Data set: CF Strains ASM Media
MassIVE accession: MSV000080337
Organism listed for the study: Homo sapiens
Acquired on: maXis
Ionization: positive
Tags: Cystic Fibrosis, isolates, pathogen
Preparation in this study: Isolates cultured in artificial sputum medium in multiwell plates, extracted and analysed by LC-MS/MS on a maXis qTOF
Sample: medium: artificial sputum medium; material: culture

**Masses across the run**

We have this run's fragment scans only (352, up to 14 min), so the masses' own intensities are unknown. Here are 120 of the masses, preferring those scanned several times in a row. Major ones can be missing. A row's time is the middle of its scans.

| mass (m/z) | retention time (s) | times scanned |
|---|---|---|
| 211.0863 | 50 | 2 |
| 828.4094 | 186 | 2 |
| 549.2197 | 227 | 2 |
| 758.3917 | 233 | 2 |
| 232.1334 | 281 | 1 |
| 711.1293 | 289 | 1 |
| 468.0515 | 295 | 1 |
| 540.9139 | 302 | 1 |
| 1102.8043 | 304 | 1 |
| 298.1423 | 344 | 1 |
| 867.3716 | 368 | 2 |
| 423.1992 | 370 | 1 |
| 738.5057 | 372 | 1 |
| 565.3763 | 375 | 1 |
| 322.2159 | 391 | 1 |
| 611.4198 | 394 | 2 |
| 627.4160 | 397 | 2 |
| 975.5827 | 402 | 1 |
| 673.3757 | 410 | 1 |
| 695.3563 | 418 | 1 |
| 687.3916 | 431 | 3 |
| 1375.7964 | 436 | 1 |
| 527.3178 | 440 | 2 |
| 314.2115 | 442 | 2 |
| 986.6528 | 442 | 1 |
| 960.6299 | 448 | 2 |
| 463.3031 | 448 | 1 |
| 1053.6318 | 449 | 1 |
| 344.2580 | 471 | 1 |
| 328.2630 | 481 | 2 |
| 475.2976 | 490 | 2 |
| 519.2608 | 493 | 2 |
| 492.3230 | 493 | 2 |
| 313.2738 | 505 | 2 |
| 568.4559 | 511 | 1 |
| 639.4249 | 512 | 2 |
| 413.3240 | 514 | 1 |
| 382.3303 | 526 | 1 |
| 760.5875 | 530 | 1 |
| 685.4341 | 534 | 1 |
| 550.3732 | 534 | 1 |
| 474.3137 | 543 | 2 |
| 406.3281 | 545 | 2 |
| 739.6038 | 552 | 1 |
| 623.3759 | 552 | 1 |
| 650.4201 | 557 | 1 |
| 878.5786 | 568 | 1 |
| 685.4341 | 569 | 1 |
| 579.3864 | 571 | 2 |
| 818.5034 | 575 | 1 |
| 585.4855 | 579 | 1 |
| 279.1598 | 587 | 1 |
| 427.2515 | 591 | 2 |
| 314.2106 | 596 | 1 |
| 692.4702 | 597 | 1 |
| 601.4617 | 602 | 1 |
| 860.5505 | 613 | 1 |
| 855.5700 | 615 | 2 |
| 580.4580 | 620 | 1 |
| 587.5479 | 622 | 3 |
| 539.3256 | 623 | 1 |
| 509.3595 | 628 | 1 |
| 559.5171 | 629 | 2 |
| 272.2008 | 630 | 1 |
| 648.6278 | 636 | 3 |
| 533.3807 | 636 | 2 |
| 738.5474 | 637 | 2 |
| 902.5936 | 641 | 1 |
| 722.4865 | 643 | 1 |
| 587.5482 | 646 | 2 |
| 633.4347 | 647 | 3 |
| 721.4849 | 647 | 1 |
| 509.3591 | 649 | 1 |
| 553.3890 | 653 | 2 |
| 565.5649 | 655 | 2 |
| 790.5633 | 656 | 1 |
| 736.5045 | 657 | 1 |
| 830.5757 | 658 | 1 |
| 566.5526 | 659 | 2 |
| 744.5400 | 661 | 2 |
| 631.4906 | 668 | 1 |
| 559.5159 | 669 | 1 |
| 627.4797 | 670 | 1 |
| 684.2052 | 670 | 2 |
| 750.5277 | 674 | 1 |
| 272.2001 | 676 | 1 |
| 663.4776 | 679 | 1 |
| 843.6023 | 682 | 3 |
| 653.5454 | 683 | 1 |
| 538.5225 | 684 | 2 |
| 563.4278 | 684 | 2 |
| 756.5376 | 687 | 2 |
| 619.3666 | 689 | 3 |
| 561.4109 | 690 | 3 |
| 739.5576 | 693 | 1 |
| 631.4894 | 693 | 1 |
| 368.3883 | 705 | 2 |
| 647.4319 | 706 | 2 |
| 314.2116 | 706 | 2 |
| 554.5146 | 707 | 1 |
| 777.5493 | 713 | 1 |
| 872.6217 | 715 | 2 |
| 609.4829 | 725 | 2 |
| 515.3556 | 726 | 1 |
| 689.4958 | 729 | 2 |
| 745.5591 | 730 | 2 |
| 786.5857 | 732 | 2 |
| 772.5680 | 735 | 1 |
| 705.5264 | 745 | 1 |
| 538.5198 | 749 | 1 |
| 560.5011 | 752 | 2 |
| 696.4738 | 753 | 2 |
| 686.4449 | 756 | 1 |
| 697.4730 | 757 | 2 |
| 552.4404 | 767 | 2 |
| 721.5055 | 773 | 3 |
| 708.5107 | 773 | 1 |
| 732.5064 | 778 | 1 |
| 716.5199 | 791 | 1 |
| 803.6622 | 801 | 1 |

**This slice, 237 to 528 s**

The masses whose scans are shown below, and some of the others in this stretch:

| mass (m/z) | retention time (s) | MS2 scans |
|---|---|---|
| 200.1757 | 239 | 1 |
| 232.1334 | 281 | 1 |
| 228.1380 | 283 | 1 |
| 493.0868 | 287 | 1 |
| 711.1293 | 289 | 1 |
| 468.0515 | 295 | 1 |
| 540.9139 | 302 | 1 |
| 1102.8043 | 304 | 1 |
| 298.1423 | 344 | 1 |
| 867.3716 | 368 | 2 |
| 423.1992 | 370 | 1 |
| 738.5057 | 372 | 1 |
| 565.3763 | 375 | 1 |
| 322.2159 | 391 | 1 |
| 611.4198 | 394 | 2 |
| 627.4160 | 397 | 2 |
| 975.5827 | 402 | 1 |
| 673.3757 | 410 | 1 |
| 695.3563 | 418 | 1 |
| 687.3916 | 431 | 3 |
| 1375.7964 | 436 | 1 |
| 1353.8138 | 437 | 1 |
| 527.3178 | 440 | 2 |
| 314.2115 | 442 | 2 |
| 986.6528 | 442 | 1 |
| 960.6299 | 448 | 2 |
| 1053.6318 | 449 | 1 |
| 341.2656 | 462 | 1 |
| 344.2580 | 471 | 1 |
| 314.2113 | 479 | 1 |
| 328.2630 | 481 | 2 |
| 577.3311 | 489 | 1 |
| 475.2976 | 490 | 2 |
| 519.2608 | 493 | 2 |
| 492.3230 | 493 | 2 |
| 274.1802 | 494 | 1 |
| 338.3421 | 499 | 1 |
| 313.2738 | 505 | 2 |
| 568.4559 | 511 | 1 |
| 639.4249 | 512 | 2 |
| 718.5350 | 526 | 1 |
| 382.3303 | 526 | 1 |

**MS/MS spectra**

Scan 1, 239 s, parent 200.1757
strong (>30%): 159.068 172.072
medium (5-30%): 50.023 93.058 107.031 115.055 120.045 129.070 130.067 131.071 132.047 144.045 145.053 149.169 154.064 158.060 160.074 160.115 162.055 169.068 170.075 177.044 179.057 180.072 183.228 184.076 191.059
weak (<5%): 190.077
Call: Unassigned.

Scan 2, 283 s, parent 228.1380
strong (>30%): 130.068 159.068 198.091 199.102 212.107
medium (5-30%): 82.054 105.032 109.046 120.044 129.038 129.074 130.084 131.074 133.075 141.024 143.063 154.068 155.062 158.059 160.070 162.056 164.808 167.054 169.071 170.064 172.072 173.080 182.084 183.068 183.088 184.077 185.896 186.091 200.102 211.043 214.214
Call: C15H18NO+; most likely C15H17NO as [M+H]+. No structure assigned. Some main peaks are unassigned, so the spectrum may be mixed.

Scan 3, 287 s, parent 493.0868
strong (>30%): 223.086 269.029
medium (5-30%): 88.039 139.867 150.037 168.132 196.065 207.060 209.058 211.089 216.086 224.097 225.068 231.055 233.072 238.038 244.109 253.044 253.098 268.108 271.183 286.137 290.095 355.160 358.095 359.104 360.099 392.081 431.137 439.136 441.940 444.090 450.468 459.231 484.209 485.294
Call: By mass alone: 88.039 C3H6NO2+.

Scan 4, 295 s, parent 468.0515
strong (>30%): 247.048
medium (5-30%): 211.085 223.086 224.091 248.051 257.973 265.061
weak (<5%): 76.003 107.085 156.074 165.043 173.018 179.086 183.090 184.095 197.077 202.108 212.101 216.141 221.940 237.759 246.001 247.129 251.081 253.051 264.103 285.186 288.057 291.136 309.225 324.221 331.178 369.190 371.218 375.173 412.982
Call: Ion formula probably C23H16Cl2N3O4+.

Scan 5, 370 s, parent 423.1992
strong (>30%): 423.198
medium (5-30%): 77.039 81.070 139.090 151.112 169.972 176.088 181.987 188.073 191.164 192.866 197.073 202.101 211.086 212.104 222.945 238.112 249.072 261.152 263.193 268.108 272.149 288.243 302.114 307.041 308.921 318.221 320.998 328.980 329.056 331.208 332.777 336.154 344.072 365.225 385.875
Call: The ion at 212.104 would be the monomer if this is a proton-bound dimer. By mass alone: 81.070 C6H9+, 77.039 C6H5+.

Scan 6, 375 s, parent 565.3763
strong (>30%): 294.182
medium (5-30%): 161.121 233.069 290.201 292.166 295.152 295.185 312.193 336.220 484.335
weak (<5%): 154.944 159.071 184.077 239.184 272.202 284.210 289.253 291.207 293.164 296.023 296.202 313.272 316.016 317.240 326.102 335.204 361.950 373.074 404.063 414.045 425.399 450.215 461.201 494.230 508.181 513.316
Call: Ion formula probably C36H50N2NaO2+. This ion alone may not settle the call. Estimated probability 0.83.
Fragment ions: 233.069 C13H10N2NaO+; 289.253 C20H33O+; 292.166 C18H23NNaO+; 294.182 C18H25NNaO+; 296.202 C20H26NO+; 312.193 C18H27NNaO2+

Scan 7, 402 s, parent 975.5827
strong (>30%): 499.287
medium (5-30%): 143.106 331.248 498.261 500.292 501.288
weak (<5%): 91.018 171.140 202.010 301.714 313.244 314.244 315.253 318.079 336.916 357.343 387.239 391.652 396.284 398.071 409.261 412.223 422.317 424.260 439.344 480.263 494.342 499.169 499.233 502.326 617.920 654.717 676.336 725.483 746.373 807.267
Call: Ion formula probably C48H88NaO18+. This ion alone may not settle the call. Estimated probability 0.64.
Fragment ions: 143.106 C8H15O2+; 331.248 C18H35O5+

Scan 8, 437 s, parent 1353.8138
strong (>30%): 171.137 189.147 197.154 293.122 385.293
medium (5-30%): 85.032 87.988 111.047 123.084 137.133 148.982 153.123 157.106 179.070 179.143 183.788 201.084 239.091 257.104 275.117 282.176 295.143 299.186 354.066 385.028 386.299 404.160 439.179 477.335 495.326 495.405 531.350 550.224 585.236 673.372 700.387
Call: [2M+H]+ of C34H60O13; a weak lead is CCCCCCC=CCC(CC(=O)O)OC(=O)CC(CCCCCCC)OC1OC(C)C(O)C(O)C1OC1OC(C)C(O)C(O)C1O or something close to it. This ion alone may not settle the call. Estimated probability 0.51.
Fragment ions: 137.133 C10H17+; 171.137 C10H19O2+; 179.070 C10H11O3+; 179.143 C12H19O+; 189.147 C10H21O3+; 197.154 C12H21O2+; 239.091 C12H15O5+; 257.104 C12H17O6+; 293.122 C12H21O8+; 299.186 C16H27O5+; 385.293 C22H41O5+; 477.335 C32H45O3+; 495.326 C35H43O2+; 495.405 C30H55O5+

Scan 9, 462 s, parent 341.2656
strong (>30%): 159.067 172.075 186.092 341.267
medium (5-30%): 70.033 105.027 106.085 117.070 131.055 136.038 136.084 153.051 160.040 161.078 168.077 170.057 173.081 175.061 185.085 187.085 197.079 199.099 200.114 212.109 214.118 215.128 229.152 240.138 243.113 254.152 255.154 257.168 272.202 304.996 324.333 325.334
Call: By mass alone: 117.070 C9H9+, 106.085 C4H12NO2+.

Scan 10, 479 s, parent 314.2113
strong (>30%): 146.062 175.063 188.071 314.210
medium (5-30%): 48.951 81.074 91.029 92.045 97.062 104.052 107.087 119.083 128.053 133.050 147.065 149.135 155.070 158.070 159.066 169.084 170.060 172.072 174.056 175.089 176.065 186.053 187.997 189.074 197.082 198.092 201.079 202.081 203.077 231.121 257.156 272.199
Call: C20H28NO2+; most likely C20H27NO2 as [M+H]+. No structure assigned.

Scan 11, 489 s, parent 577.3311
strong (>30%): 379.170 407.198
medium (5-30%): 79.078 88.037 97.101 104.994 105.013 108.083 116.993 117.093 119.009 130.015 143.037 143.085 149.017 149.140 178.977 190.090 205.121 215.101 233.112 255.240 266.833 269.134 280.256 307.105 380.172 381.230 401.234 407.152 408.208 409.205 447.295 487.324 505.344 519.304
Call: By mass alone: 149.140 C5H17N4O+, 97.101 C7H13+.

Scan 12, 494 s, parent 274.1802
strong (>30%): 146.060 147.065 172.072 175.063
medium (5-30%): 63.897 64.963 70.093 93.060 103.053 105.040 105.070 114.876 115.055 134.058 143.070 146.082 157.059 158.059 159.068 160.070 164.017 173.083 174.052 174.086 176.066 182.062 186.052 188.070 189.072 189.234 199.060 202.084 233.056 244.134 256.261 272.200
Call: By mass alone: 115.055 C9H7+, 105.070 C8H9+.

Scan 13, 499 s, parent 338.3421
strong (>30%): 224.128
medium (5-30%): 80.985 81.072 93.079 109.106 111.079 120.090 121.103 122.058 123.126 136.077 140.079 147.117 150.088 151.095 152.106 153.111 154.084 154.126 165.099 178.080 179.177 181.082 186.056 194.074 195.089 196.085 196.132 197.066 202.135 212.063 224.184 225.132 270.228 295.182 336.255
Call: Ion formula probably C22H44NO+. The call may need more than this one scan. Some main peaks are unassigned, so the spectrum may be mixed.

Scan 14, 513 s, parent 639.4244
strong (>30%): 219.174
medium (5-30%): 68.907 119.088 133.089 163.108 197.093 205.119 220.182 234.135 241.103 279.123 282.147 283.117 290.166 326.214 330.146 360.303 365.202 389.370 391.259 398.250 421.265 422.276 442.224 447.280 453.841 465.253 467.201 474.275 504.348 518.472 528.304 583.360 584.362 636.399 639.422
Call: Ion formula probably C39H59O7+. This ion alone may not settle the call. Estimated probability 0.57.
Fragment ions: 219.174 C15H23O+; 241.103 C19H13+; 279.123 C15H19O5+; 283.117 C14H19O6+; 583.360 C35H51O7+ (C4H8 lost); 639.422 C39H59O7+ precursor

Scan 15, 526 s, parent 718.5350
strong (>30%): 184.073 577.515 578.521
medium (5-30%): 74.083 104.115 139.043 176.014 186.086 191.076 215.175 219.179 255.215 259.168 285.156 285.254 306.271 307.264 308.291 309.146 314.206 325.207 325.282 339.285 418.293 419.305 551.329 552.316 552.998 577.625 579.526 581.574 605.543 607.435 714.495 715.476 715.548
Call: Ion formula probably C39H77NO8P+.

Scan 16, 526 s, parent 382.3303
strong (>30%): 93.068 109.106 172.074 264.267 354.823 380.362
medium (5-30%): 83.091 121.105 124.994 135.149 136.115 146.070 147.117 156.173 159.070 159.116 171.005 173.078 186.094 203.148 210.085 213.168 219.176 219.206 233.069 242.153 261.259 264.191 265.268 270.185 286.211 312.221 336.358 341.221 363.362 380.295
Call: By mass alone: 147.117 C11H15+.

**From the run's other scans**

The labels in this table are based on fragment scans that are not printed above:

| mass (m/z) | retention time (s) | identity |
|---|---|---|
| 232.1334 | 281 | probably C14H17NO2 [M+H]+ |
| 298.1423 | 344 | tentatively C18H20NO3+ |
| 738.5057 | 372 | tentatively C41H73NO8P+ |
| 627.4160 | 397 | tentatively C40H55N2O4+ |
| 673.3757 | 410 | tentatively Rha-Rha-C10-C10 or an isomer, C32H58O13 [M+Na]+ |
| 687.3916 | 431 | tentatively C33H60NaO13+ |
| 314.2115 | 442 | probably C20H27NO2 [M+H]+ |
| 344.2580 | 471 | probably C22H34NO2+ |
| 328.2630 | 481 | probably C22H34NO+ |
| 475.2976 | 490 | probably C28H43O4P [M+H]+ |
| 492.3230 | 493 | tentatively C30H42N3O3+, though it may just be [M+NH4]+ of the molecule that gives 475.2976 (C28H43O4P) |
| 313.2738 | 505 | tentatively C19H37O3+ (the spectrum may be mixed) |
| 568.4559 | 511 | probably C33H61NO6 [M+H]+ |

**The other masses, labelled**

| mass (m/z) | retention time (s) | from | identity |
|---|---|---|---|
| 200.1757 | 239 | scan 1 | not assigned |
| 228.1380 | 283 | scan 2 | probably C15H17NO [M+H]+ (the spectrum may be mixed) |
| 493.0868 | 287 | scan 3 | not assigned |
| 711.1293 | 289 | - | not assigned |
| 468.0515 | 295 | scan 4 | tentatively C23H16Cl2N3O4+ |
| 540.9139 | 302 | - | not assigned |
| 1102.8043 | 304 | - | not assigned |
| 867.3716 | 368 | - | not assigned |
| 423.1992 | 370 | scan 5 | not assigned |
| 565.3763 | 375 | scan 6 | tentatively C36H50N2NaO2+ |
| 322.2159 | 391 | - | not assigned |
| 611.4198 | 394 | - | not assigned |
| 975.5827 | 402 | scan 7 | tentatively C48H88NaO18+ |
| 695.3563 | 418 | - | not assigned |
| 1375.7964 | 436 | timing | probably [2M+Na]+ of the molecule that gives 1353.8138 (C34H60O13) |
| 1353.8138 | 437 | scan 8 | tentatively CCCCCCC=CCC(CC(=O)O)OC(=O)CC(CCCCCCC)OC1OC(C)C(O)C(O)C1OC1OC(C)C(O)C(O)C1O or an isomer, C34H60O13 [2M+H]+ |
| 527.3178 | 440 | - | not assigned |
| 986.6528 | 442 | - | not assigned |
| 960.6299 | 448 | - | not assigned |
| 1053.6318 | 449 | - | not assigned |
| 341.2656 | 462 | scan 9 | not assigned |
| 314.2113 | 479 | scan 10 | probably C20H27NO2 [M+H]+ |
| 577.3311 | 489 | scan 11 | not assigned |
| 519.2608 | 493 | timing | probably [M+2Na-H]+ of the molecule that gives 475.2976 (C28H43O4P) |
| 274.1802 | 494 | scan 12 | not assigned |
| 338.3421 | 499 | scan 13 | tentatively C22H44NO+ (the spectrum may be mixed) |
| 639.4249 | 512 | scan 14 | tentatively C39H59O7+ |
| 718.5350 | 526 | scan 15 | tentatively C39H77NO8P+ |
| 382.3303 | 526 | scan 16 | not assigned |

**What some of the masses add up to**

- At 437 s, 2 masses probably come from one molecule, tentatively CCCCCCC=CCC(CC(=O)O)OC(=O)CC(CCCCCCC)OC1OC(C)C(O)C(O)C1OC1OC(C)C(O)C(O)C1O or an isomer (C34H60O13): 1353.8138 [2M+H]+ and 1375.7964 [2M+Na]+.
- At 490 s, 2 masses probably come from one molecule, C28H43O4P: 475.2976 [M+H]+ and 519.2608 [M+2Na-H]+.